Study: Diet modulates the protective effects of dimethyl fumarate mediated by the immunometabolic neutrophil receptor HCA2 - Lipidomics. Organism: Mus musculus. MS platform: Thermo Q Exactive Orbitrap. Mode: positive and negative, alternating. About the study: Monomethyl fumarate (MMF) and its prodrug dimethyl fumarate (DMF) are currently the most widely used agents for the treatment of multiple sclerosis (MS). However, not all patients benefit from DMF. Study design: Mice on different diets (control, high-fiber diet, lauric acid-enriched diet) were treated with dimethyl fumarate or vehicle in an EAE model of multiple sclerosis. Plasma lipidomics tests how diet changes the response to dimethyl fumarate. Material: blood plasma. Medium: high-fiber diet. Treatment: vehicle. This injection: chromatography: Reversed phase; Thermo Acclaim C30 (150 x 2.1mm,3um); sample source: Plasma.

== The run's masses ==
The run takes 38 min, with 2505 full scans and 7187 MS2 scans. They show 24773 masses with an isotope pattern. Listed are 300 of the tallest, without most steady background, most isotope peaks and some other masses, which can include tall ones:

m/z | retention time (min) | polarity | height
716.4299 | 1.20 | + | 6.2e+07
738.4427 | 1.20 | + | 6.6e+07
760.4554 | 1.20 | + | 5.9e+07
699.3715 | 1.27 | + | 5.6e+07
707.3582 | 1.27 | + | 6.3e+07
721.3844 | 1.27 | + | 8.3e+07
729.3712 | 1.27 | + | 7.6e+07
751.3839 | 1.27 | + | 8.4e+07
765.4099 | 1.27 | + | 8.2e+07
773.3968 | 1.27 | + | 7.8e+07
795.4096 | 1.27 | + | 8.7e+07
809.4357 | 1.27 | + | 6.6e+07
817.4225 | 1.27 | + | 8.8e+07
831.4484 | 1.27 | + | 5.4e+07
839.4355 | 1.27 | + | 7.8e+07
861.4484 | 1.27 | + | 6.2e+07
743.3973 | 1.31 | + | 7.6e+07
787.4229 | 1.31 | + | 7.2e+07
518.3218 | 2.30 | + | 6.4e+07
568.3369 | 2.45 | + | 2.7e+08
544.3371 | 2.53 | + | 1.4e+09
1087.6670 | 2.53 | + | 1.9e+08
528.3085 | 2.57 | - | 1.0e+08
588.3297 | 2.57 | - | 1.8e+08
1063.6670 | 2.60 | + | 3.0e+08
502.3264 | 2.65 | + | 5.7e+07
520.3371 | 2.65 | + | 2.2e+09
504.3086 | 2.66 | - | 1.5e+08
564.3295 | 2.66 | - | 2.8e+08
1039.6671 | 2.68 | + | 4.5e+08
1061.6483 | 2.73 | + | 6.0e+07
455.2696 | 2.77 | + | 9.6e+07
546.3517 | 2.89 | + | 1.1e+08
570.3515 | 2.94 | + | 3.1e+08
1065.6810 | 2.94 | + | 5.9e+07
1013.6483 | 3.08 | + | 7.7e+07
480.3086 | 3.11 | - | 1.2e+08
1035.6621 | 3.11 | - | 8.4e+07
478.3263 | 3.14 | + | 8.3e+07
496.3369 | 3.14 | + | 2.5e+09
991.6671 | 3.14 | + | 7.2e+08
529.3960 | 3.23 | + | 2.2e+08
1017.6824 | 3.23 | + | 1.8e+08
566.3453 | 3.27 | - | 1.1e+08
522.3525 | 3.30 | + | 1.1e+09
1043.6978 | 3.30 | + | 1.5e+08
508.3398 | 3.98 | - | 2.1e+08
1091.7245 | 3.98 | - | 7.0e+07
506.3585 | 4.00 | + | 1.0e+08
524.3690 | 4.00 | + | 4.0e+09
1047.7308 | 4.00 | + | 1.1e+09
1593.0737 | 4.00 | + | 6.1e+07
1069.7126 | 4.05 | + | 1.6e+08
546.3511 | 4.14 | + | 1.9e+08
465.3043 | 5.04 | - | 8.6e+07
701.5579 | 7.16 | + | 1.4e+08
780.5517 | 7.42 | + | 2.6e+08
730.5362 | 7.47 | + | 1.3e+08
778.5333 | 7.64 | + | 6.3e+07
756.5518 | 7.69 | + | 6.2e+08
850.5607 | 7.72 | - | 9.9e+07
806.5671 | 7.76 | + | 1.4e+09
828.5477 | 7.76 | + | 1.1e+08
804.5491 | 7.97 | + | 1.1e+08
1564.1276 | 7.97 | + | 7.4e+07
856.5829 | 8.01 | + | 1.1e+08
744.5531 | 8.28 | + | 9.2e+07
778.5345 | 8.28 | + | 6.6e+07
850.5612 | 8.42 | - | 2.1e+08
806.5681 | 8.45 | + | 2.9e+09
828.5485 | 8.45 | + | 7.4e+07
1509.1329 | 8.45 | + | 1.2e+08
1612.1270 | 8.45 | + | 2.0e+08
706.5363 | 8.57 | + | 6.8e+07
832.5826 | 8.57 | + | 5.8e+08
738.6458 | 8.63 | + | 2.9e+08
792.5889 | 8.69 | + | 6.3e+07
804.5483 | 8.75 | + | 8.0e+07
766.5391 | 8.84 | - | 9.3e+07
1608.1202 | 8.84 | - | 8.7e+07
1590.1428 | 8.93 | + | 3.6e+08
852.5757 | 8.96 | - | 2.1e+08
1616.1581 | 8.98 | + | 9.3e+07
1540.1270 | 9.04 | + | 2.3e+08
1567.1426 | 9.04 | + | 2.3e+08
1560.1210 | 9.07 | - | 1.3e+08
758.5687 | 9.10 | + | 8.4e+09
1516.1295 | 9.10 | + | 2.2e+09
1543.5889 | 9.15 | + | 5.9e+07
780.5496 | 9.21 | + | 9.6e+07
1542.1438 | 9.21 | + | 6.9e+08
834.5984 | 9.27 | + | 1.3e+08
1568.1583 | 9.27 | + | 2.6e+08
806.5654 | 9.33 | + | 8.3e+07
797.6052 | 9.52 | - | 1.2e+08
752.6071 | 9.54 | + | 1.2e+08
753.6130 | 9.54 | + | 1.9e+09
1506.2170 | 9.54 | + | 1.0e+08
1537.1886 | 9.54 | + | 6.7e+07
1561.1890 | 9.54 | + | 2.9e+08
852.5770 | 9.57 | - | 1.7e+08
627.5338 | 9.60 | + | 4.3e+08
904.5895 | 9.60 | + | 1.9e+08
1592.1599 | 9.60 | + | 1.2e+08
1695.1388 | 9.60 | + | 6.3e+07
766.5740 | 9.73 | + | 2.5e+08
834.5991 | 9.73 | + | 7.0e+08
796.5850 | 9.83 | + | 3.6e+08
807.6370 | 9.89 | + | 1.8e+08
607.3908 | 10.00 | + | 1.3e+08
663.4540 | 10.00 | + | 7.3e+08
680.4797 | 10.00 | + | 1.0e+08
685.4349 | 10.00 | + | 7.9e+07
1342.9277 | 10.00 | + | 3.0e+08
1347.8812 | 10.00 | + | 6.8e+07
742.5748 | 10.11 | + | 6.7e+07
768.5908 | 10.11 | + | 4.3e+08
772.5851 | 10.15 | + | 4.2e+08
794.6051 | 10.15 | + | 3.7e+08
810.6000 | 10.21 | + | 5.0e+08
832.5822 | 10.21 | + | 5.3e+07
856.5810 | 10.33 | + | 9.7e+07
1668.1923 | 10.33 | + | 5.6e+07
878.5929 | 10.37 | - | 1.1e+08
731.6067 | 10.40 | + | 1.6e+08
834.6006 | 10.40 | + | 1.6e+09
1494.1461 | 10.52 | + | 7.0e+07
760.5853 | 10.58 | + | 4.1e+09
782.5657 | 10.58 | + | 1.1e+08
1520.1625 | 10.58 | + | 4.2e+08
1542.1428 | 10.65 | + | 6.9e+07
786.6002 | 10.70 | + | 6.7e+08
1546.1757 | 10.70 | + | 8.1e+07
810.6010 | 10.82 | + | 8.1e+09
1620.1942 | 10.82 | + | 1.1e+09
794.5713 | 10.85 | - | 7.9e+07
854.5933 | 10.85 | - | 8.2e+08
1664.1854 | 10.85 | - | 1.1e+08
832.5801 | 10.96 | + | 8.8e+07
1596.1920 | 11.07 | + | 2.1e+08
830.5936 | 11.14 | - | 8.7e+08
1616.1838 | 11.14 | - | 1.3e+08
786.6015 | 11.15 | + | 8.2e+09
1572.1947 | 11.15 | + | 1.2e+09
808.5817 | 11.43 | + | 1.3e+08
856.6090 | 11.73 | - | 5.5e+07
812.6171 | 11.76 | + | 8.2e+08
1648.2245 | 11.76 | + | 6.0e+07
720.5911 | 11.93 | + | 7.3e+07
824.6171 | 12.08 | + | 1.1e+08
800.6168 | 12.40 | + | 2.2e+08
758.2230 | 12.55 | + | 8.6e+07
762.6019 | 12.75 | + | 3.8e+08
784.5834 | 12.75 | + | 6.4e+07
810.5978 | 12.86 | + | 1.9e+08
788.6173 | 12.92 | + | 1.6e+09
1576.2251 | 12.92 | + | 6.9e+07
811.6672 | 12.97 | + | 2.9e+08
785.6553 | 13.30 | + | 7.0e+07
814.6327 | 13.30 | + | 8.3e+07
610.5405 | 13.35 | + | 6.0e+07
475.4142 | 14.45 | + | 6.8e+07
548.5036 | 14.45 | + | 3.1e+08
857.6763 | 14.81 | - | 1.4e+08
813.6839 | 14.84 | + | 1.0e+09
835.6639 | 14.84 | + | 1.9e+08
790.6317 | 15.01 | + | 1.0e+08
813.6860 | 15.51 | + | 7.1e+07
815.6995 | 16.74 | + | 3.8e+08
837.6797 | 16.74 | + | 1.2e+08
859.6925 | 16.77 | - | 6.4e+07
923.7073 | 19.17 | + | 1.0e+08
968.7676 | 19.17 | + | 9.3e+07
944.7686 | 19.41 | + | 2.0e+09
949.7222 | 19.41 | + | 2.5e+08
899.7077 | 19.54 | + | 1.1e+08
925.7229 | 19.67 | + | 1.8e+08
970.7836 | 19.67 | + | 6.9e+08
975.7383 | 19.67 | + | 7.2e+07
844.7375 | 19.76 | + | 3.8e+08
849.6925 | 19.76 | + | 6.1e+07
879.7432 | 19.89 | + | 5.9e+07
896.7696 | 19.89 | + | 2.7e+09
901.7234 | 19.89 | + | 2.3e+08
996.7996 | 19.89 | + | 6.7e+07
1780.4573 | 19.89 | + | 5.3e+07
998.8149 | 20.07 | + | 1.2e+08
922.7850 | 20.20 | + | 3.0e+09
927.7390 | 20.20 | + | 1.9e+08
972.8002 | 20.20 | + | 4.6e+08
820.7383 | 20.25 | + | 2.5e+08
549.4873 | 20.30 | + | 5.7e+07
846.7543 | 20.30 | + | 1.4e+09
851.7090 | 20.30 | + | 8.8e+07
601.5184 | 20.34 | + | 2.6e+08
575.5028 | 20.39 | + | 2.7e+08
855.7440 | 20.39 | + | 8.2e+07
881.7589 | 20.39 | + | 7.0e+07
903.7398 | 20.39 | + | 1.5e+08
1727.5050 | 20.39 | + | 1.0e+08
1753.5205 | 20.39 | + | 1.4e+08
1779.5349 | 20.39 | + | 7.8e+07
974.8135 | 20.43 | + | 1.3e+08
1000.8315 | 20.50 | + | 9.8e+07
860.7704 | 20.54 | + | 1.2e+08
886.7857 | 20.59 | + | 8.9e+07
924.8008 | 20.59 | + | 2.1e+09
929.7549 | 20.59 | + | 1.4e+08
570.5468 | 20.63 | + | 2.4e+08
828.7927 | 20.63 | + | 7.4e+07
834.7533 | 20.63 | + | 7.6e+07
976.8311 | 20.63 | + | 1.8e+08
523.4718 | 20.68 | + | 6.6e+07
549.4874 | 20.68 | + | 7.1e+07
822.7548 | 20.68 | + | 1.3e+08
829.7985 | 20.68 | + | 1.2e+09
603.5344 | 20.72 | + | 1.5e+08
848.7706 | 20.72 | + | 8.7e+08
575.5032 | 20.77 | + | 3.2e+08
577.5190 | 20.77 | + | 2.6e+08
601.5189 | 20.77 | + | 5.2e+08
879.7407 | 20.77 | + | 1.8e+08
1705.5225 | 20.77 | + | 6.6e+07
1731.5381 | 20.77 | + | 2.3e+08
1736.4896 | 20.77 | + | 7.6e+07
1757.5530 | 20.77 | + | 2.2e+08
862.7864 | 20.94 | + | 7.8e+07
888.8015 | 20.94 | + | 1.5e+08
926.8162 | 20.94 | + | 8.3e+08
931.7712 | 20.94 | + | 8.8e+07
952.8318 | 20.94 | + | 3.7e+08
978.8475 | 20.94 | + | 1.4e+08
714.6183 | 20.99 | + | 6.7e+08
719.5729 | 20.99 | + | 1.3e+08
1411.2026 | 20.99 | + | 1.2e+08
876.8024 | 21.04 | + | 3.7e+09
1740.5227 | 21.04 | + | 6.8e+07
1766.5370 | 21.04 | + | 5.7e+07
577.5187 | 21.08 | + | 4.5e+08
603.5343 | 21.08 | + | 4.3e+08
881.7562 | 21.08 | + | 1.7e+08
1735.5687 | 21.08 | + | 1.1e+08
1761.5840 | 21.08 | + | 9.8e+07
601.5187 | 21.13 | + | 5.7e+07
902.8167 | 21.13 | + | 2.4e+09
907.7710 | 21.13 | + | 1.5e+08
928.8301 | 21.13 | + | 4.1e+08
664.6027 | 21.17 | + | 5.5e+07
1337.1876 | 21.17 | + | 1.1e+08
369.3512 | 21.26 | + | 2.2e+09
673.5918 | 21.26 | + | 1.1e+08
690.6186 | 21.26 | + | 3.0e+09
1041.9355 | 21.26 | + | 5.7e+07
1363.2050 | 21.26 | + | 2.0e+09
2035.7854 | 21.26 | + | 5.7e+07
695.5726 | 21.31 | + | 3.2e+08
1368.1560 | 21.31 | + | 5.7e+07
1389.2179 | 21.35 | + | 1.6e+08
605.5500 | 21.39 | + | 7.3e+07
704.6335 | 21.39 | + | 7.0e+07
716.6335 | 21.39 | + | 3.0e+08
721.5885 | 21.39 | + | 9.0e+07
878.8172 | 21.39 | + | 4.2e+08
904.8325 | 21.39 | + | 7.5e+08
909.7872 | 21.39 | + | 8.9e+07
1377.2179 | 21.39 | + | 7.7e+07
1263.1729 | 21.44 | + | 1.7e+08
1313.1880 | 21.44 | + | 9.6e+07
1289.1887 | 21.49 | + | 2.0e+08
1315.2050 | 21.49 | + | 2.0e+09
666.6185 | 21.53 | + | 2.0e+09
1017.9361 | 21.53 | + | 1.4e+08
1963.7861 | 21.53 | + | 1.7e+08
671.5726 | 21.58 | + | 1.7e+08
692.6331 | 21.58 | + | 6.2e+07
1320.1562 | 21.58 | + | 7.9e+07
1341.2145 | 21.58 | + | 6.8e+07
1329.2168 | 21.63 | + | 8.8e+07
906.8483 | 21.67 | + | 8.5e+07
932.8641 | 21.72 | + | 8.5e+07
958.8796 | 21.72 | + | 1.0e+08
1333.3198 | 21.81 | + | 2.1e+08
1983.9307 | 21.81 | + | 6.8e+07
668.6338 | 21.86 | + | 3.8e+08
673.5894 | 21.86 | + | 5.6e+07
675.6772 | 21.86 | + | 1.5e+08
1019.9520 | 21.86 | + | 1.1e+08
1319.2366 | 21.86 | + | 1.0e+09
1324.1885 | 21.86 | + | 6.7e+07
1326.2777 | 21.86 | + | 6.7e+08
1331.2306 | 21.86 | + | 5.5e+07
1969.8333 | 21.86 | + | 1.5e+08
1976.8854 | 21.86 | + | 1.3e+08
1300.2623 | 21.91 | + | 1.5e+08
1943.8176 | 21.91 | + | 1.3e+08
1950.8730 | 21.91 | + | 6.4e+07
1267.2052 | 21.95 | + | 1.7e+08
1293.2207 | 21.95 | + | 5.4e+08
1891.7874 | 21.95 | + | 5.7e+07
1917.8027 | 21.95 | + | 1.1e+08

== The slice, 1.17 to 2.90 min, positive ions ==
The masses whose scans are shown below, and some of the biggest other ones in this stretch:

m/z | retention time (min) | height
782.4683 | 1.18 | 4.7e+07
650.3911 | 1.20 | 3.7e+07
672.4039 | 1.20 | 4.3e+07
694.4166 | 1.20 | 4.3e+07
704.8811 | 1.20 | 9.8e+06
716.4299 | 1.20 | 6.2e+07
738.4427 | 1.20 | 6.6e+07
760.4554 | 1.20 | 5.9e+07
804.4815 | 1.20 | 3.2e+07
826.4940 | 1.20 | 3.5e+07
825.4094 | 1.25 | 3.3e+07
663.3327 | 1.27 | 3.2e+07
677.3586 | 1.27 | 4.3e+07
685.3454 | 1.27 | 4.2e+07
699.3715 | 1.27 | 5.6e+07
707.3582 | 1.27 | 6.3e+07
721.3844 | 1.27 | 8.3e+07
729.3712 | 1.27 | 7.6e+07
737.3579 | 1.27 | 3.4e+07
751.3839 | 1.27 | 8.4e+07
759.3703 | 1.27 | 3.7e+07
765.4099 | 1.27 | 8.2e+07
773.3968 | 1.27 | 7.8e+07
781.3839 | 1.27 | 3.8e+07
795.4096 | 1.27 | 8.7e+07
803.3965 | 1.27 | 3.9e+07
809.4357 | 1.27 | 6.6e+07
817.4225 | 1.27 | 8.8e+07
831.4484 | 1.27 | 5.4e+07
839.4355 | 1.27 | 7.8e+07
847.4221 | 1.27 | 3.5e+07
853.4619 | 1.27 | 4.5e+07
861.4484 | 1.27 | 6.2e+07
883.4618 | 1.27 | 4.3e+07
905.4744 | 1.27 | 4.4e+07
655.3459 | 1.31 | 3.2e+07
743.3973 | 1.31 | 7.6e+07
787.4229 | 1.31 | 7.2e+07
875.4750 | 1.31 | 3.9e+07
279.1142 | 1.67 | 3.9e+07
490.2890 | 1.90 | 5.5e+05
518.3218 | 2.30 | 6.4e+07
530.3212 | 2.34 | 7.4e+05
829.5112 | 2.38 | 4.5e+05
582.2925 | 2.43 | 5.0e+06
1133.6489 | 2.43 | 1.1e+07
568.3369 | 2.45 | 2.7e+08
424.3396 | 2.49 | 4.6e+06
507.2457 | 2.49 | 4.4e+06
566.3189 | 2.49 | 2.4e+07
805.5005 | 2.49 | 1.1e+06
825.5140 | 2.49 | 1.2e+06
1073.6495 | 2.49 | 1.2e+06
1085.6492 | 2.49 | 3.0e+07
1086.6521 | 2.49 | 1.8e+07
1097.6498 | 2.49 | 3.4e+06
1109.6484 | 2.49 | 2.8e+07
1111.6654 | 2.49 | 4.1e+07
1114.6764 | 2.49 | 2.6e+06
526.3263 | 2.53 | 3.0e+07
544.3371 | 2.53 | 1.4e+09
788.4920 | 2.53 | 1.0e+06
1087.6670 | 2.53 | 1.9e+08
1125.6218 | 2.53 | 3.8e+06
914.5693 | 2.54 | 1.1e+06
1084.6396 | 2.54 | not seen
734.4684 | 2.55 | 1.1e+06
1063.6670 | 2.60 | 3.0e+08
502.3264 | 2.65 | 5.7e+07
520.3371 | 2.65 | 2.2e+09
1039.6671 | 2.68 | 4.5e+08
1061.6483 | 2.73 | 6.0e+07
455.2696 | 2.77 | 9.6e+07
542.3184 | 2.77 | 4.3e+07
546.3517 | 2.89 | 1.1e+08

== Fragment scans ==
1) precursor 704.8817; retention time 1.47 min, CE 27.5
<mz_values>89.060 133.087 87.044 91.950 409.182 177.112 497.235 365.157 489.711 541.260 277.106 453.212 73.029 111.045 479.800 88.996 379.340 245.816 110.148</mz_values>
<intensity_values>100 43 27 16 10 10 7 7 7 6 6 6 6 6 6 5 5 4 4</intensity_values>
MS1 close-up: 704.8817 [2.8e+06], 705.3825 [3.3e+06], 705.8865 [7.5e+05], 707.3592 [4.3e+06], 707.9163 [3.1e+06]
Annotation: Fragments with one fitting formula: 89.060 C4H9O2+, 87.044 C4H7O2+, 73.029 C3H5O2+. Commonly read as 89.060 (polyethylene glycol unit), though other structures fit.

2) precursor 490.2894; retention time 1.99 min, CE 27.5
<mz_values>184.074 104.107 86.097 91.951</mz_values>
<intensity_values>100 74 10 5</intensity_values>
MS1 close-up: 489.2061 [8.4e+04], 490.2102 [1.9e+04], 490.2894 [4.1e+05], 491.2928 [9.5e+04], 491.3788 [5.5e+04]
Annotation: C24H45NO7P+; most likely C24H44NO7P as [M+H]+. No structure assigned. Likely class: Glycerophospholipids.
Peak formulas, by exact mass:
m/z 184.074 C5H15NO4P+
m/z 104.107 C5H14NO+
m/z 86.097 C5H12N+

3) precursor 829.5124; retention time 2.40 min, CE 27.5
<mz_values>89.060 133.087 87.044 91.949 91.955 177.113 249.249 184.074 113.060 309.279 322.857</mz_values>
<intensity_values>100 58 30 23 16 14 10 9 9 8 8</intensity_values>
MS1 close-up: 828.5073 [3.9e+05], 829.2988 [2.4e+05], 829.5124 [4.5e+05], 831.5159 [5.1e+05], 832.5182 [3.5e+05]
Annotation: Fragments with one fitting formula: 89.060 C4H9O2+, 87.044 C4H7O2+. Commonly read as 89.060 (polyethylene glycol unit), though other structures fit.

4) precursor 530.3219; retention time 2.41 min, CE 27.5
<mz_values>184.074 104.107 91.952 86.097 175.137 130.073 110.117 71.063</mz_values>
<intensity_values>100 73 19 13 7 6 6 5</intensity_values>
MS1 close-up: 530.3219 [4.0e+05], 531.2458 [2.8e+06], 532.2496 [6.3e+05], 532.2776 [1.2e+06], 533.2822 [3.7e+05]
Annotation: Lipid: LPC 19:4 (C27H48NO7P, [M+H]+).
Peak formulas, by exact mass:
m/z 184.074 C5H15NO4P+
m/z 104.107 C5H14NO+
m/z 86.097 C5H12N+

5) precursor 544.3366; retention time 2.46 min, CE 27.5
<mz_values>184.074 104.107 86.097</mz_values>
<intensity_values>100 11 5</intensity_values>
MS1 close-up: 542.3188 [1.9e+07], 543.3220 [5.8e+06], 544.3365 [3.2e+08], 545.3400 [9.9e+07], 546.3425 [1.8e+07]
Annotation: [M+H]+ of LPC 20:4, C28H50NO7P.
Peak formulas, by exact mass:
m/z 184.074 C5H15NO4P+
m/z 104.107 C5H14NO+
m/z 86.097 C5H12N+

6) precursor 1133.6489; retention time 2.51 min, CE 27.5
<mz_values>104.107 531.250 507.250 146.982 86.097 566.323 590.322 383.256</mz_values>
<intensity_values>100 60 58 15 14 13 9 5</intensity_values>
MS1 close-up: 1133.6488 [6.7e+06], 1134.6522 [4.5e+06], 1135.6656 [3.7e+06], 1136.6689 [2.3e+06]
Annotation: Fragments with one fitting formula: 104.107 C5H14NO+, 86.097 C5H12N+. Commonly read as 104.107 (choline), though other structures fit.

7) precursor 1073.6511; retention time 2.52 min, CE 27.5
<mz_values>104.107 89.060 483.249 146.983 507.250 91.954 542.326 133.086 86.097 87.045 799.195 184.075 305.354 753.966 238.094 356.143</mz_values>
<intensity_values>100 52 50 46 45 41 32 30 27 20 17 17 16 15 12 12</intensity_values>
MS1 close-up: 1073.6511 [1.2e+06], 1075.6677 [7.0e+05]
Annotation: Fragments with one fitting formula: 104.107 C5H14NO+, 89.060 C4H9O2+, 87.045 C4H7O2+, 86.097 C5H12N+. Commonly read as 104.107 (choline), 89.060 (polyethylene glycol unit), though other structures fit.

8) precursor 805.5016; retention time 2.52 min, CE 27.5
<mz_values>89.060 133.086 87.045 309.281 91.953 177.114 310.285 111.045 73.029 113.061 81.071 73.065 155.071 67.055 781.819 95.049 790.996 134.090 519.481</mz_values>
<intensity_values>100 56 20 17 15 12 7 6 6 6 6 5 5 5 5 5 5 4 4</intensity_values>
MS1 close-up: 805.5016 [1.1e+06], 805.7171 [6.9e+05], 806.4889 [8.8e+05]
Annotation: Fragments with one fitting formula: 113.061 C6H9O2+, 89.060 C4H9O2+, 87.045 C4H7O2+, 81.071 C6H9+, 73.029 C3H5O2+. Commonly read as 89.060 (polyethylene glycol unit), though other structures fit.

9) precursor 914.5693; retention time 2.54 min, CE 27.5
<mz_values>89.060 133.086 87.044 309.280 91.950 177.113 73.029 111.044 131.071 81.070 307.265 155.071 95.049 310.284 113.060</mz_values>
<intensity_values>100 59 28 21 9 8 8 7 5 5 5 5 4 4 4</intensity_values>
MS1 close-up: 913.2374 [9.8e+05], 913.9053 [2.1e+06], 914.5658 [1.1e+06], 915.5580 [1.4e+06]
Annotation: Fragments with one fitting formula: 89.060 C4H9O2+, 87.044 C4H7O2+, 73.029 C3H5O2+. Commonly read as 89.060 (polyethylene glycol unit), though other structures fit.

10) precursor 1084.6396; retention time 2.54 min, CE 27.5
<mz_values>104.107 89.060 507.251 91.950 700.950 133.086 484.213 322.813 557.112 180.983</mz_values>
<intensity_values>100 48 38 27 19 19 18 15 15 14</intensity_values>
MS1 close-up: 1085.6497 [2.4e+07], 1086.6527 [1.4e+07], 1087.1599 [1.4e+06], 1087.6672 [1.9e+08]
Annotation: Fragments with one fitting formula: 104.107 C5H14NO+, 89.060 C4H9O2+. Commonly read as 104.107 (choline), 89.060 (polyethylene glycol unit), though other structures fit.

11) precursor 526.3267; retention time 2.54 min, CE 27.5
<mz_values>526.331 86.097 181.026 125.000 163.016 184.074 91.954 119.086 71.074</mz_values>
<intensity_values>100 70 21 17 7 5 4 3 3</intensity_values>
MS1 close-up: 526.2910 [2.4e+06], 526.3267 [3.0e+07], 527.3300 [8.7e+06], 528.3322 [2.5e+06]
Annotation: A weak lead: LPC 20:4, C28H50NO7P, [M+H-H2O]+. This ion alone may not settle the call.
Peak formulas, by exact mass:
m/z 526.331 C28H49NO6P+ (precursor)
m/z 184.074 C5H15NO4P+
m/z 181.026 C5H10O5P+
m/z 163.016 C5H8O4P+
m/z 125.000 C2H6O4P+
m/z 119.086 C9H11+
m/z 86.097 C5H12N+

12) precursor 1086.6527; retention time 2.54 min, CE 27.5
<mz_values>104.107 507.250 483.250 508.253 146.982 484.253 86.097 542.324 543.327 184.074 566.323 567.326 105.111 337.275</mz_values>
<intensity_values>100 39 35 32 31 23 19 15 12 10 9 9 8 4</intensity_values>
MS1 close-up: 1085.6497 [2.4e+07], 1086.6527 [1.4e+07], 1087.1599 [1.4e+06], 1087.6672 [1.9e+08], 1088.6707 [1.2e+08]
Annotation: Fragments with one fitting formula: 104.107 C5H14NO+, 86.097 C5H12N+. Commonly read as 104.107 (choline), though other structures fit.

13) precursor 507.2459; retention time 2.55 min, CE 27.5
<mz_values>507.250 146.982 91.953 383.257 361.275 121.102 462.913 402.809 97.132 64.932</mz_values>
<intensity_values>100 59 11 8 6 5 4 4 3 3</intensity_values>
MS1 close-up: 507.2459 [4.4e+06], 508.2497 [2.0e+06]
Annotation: Best ion formula, uncertain: C25H41NaO7P+. This ion alone may not settle the call.
Peak formulas, by exact mass:
m/z 507.250 C25H41NaO7P+ (precursor)
m/z 383.257 C23H36NaO3+
m/z 361.275 C23H37O3+
m/z 146.982 C2H5NaO4P+
m/z 121.102 C9H13+

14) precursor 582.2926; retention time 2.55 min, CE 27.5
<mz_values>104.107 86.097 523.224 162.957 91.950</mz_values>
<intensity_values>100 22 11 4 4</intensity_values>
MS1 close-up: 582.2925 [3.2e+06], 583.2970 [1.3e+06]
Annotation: Neutral losses: C3H9N to 523.224. Fragments with one fitting formula: 104.107 C5H14NO+, 86.097 C5H12N+. Commonly read as 104.107 (choline), 86.097 (leucine or isoleucine immonium), though other structures fit. Tentative formulas, best first: C26H48NO11S+ 0.10.

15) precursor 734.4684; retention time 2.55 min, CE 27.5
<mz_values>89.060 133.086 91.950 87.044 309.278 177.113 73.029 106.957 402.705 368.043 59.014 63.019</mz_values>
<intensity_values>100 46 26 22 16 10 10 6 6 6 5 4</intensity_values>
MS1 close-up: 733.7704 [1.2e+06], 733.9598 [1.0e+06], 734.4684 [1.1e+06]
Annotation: Best ion formula, uncertain: C37H68NO13+. This spectrum alone may not be enough to confirm it.
Peak formulas, by exact mass:
m/z 309.278 C20H37O2+
m/z 177.113 C8H17O4+
m/z 133.086 C6H13O3+
m/z 89.060 C4H9O2+
m/z 87.044 C4H7O2+
m/z 73.029 C3H5O2+
m/z 59.014 C2H3O2+

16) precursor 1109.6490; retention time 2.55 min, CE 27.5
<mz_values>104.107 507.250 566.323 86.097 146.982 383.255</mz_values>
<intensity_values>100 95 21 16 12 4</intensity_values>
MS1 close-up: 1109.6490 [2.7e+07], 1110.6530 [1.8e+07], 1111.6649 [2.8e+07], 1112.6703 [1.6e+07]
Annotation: Appears at about the same time as scan 5, and the two masses fit one molecule, C28H50NO7P, as [M+H]+ there and [2M+Na]+ here. So this ion is probably C56H100N2NaO14P2+.
Peak formulas, by exact mass:
m/z 146.982 C2H5NaO4P+
m/z 104.107 C5H14NO+
m/z 86.097 C5H12N+

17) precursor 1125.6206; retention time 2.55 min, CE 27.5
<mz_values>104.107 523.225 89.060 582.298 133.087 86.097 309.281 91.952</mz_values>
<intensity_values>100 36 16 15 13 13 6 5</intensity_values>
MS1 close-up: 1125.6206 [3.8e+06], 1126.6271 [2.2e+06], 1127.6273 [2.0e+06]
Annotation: Fragments with one fitting formula: 104.107 C5H14NO+, 89.060 C4H9O2+, 86.097 C5H12N+. Commonly read as 104.107 (choline), 89.060 (polyethylene glycol unit), though other structures fit.

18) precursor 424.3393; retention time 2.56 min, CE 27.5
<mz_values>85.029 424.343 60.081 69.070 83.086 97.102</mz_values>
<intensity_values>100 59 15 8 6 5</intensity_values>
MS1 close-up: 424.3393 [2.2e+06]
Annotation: Ion formula C25H46NO4+; adduct and structure open. Likely class: Fatty Acyls.
Peak formulas, by exact mass:
m/z 424.343 C25H46NO4+ (precursor)
m/z 97.102 C7H13+
m/z 85.029 C4H5O2+
m/z 83.086 C6H11+
m/z 69.070 C5H9+
m/z 60.081 C3H10N+

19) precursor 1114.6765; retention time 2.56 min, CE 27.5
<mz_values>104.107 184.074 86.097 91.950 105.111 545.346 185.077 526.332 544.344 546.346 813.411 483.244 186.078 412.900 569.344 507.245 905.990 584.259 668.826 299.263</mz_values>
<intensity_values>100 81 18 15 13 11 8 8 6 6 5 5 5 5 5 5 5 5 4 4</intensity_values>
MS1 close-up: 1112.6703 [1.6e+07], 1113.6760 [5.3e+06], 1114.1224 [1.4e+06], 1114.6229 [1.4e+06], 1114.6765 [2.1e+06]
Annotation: Fragments with one fitting formula: 104.107 C5H14NO+, 86.097 C5H12N+. Commonly read as 104.107 (choline), though other structures fit.

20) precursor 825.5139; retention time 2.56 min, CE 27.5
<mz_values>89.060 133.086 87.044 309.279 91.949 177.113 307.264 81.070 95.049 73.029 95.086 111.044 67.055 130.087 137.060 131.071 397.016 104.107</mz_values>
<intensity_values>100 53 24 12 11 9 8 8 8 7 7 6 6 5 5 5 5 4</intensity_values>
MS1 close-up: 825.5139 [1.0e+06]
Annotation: Fragments with one fitting formula: 95.086 C7H11+, 89.060 C4H9O2+, 87.044 C4H7O2+, 81.070 C6H9+, 73.029 C3H5O2+, 67.055 C5H7+. Commonly read as 89.060 (polyethylene glycol unit), though other structures fit.

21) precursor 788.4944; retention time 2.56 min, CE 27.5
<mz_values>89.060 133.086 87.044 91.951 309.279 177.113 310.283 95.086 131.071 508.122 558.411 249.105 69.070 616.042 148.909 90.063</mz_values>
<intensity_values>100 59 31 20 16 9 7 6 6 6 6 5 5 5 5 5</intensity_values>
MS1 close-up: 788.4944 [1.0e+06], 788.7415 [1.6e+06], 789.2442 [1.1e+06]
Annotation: Fragments with one fitting formula: 95.086 C7H11+, 89.060 C4H9O2+, 87.044 C4H7O2+, 69.070 C5H9+. Commonly read as 89.060 (polyethylene glycol unit), though other structures fit. The spectrum may be mixed.

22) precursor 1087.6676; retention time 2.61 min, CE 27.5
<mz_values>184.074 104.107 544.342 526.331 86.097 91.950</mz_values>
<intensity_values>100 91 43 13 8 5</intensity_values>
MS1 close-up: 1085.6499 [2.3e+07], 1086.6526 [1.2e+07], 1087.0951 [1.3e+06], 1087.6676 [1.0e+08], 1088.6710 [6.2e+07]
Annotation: Elutes with scan 5, and together they fit one molecule, C28H50NO7P, as [M+H]+ there and [2M+H]+ here. That would make the ion C56H101N2O14P2+.
Peak formulas, by exact mass:
m/z 184.074 C5H15NO4P+
m/z 104.107 C5H14NO+
m/z 86.097 C5H12N+

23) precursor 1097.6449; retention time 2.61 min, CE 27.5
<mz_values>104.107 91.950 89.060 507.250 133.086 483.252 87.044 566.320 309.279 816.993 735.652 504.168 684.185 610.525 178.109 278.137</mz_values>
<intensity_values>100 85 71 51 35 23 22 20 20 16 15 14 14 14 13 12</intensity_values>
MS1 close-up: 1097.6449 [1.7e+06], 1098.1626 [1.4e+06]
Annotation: Fragments with one fitting formula: 104.107 C5H14NO+, 89.060 C4H9O2+, 87.044 C4H7O2+. Commonly read as 104.107 (choline), 89.060 (polyethylene glycol unit), though other structures fit.

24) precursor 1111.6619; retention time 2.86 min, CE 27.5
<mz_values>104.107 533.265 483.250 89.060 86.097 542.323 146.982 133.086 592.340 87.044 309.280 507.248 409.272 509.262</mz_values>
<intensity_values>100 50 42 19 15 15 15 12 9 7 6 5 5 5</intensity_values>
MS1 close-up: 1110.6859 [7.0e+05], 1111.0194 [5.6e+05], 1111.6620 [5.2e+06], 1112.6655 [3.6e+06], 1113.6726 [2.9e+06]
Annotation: Fragments with one fitting formula: 104.107 C5H14NO+, 89.060 C4H9O2+, 87.044 C4H7O2+, 86.097 C5H12N+. Commonly read as 104.107 (choline), 89.060 (polyethylene glycol unit), though other structures fit.

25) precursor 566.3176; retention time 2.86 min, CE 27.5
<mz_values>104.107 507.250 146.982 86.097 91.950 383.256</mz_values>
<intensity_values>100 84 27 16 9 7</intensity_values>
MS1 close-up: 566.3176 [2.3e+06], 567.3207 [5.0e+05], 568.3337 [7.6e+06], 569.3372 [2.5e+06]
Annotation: This mass peaks at the same time as that of scan 5, and together they fit one molecule, C28H50NO7P, as [M+H]+ there and [M+Na]+ here. A weak lead: LPC 20:4, C28H50NO7P, [M+Na]+.
Peak formulas, by exact mass:
m/z 507.250 C25H41NaO7P+
m/z 146.982 C2H5NaO4P+
m/z 104.107 C5H14NO+
m/z 86.097 C5H12N+

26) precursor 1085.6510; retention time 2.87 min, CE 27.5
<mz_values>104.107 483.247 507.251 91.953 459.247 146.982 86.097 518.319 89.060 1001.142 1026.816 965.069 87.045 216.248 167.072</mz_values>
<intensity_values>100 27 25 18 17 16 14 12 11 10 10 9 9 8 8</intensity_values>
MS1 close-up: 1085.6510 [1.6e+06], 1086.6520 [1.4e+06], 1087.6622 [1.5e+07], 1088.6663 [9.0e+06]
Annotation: A weak lead: LPC 19:3, C27H50NO7P, [2M+Na]+. This ion alone may not settle the call.
Peak formulas, by exact mass:
m/z 146.982 C2H5NaO4P+
m/z 104.107 C5H14NO+
m/z 87.045 C4H7O2+
m/z 86.097 C5H12N+

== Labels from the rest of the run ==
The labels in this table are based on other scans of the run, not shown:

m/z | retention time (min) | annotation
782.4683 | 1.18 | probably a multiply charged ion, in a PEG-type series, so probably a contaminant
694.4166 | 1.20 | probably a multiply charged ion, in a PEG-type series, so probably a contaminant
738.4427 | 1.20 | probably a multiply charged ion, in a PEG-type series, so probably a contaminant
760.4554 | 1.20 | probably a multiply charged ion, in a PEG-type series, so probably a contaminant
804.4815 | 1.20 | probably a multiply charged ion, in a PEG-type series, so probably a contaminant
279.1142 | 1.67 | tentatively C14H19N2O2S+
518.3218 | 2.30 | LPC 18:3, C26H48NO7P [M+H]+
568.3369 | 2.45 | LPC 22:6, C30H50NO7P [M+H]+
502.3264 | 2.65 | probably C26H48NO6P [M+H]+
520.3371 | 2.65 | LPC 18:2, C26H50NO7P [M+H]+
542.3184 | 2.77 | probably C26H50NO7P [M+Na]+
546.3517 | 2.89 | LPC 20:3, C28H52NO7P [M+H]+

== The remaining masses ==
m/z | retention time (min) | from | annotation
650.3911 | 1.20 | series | probably a PEG-type polymer or detergent, one of a series 44.026 Da apart in neutral mass
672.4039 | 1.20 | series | probably a PEG-type polymer or detergent, one of a series 44.026 Da apart in neutral mass
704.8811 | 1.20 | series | probably a PEG-type polymer or detergent, one of a series 44.026 Da apart in neutral mass
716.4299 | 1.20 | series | probably a PEG-type polymer or detergent, one of a series 44.026 Da apart in neutral mass
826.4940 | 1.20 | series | probably a PEG-type polymer or detergent, one of a series 44.026 Da apart in neutral mass
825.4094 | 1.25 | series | probably a PEG-type polymer or detergent, one of a series 44.026 Da apart in neutral mass
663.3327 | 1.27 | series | probably a PEG-type polymer or detergent, one of a series 44.026 Da apart in neutral mass
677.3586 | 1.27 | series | probably a PEG-type polymer or detergent, one of a series 44.026 Da apart in neutral mass
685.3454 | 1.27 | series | probably a PEG-type polymer or detergent, one of a series 44.026 Da apart in neutral mass
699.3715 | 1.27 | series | probably a PEG-type polymer or detergent, one of a series 44.026 Da apart in neutral mass
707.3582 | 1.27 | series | probably a PEG-type polymer or detergent, one of a series 44.026 Da apart in neutral mass
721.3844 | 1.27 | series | probably a PEG-type polymer or detergent, one of a series 44.026 Da apart in neutral mass
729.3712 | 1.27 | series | probably a PEG-type polymer or detergent, one of a series 44.026 Da apart in neutral mass
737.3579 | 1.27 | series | probably a PEG-type polymer or detergent, one of a series 44.026 Da apart in neutral mass
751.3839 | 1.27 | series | probably a PEG-type polymer or detergent, one of a series 44.026 Da apart in neutral mass
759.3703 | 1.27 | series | probably a PEG-type polymer or detergent, one of a series 44.026 Da apart in neutral mass
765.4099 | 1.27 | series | probably a PEG-type polymer or detergent, one of a series 44.026 Da apart in neutral mass
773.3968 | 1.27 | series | probably a PEG-type polymer or detergent, one of a series 44.026 Da apart in neutral mass
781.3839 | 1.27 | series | probably a PEG-type polymer or detergent, one of a series 44.026 Da apart in neutral mass
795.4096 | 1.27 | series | probably a PEG-type polymer or detergent, one of a series 44.026 Da apart in neutral mass
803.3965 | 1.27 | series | probably a PEG-type polymer or detergent, one of a series 44.026 Da apart in neutral mass
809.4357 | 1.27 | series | probably a PEG-type polymer or detergent, one of a series 44.026 Da apart in neutral mass
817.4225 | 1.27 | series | probably a PEG-type polymer or detergent, one of a series 44.026 Da apart in neutral mass
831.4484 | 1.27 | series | probably a PEG-type polymer or detergent, one of a series 44.026 Da apart in neutral mass
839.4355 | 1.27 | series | probably a PEG-type polymer or detergent, one of a series 44.026 Da apart in neutral mass
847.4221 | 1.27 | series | probably a PEG-type polymer or detergent, one of a series 44.026 Da apart in neutral mass
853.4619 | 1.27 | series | probably a PEG-type polymer or detergent, one of a series 44.026 Da apart in neutral mass
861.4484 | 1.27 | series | probably a PEG-type polymer or detergent, one of a series 44.026 Da apart in neutral mass
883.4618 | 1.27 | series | probably a PEG-type polymer or detergent, one of a series 44.026 Da apart in neutral mass
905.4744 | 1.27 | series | probably a PEG-type polymer or detergent, one of a series 44.026 Da apart in neutral mass
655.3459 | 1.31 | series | probably a PEG-type polymer or detergent, one of a series 44.026 Da apart in neutral mass
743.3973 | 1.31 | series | probably a PEG-type polymer or detergent, one of a series 44.026 Da apart in neutral mass
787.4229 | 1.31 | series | probably a PEG-type polymer or detergent, one of a series 44.026 Da apart in neutral mass
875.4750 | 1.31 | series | probably a PEG-type polymer or detergent, one of a series 44.026 Da apart in neutral mass
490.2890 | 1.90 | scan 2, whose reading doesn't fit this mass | no label
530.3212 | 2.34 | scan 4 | LPC 19:4, C27H48NO7P [M+H]+
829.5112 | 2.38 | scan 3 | no label
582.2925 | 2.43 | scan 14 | no label
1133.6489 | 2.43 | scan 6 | no label
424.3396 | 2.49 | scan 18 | C25H46NO4+
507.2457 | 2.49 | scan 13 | tentatively C25H41NaO7P+
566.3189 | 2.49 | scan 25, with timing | probably [M+Na]+ of the molecule that gives 544.3371 (LPC 20:4)
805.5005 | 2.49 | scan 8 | no label
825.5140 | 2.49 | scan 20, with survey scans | probably an isotope peak of 825.1805
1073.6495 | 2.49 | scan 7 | no label
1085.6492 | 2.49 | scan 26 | tentatively LPC 19:3, C27H50NO7P [2M+Na]+
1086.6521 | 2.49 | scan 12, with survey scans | probably an isotope peak of 1085.6492
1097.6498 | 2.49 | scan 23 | no label
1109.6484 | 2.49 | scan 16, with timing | probably [2M+Na]+ of the molecule that gives 544.3371 (LPC 20:4)
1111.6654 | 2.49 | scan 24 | no label
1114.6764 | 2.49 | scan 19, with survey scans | probably an isotope peak of 1111.6654
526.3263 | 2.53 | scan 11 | tentatively LPC 20:4, C28H50NO7P [M+H-H2O]+
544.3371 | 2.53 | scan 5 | LPC 20:4, C28H50NO7P [M+H]+
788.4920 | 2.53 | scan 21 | no label
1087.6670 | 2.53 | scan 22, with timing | probably [2M+H]+ of the molecule that gives 544.3371 (LPC 20:4)
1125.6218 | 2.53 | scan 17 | no label
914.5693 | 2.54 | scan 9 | no label
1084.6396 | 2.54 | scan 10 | no label
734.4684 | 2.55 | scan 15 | tentatively C37H68NO13+
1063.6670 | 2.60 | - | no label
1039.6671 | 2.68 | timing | probably [2M+H]+ of the molecule that gives 520.3371 (LPC 18:2)
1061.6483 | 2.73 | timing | probably [2M+Na]+ of the molecule that gives 542.3184 (C26H50NO7P)
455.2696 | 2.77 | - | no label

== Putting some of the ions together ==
- At 2.53 min, 4 masses probably come from one molecule, LPC 20:4 (C28H50NO7P): 544.3371 [M+H]+, 566.3189 [M+Na]+, 1087.6670 [2M+H]+ and 1109.6484 [2M+Na]+.
- At 2.65 min, 2 masses probably come from one molecule, LPC 18:2 (C26H50NO7P): 520.3371 [M+H]+ and 1039.6671 [2M+H]+.
- At 2.77 min, 2 masses probably come from one molecule, C26H50NO7P: 542.3184 [M+Na]+ and 1061.6483 [2M+Na]+.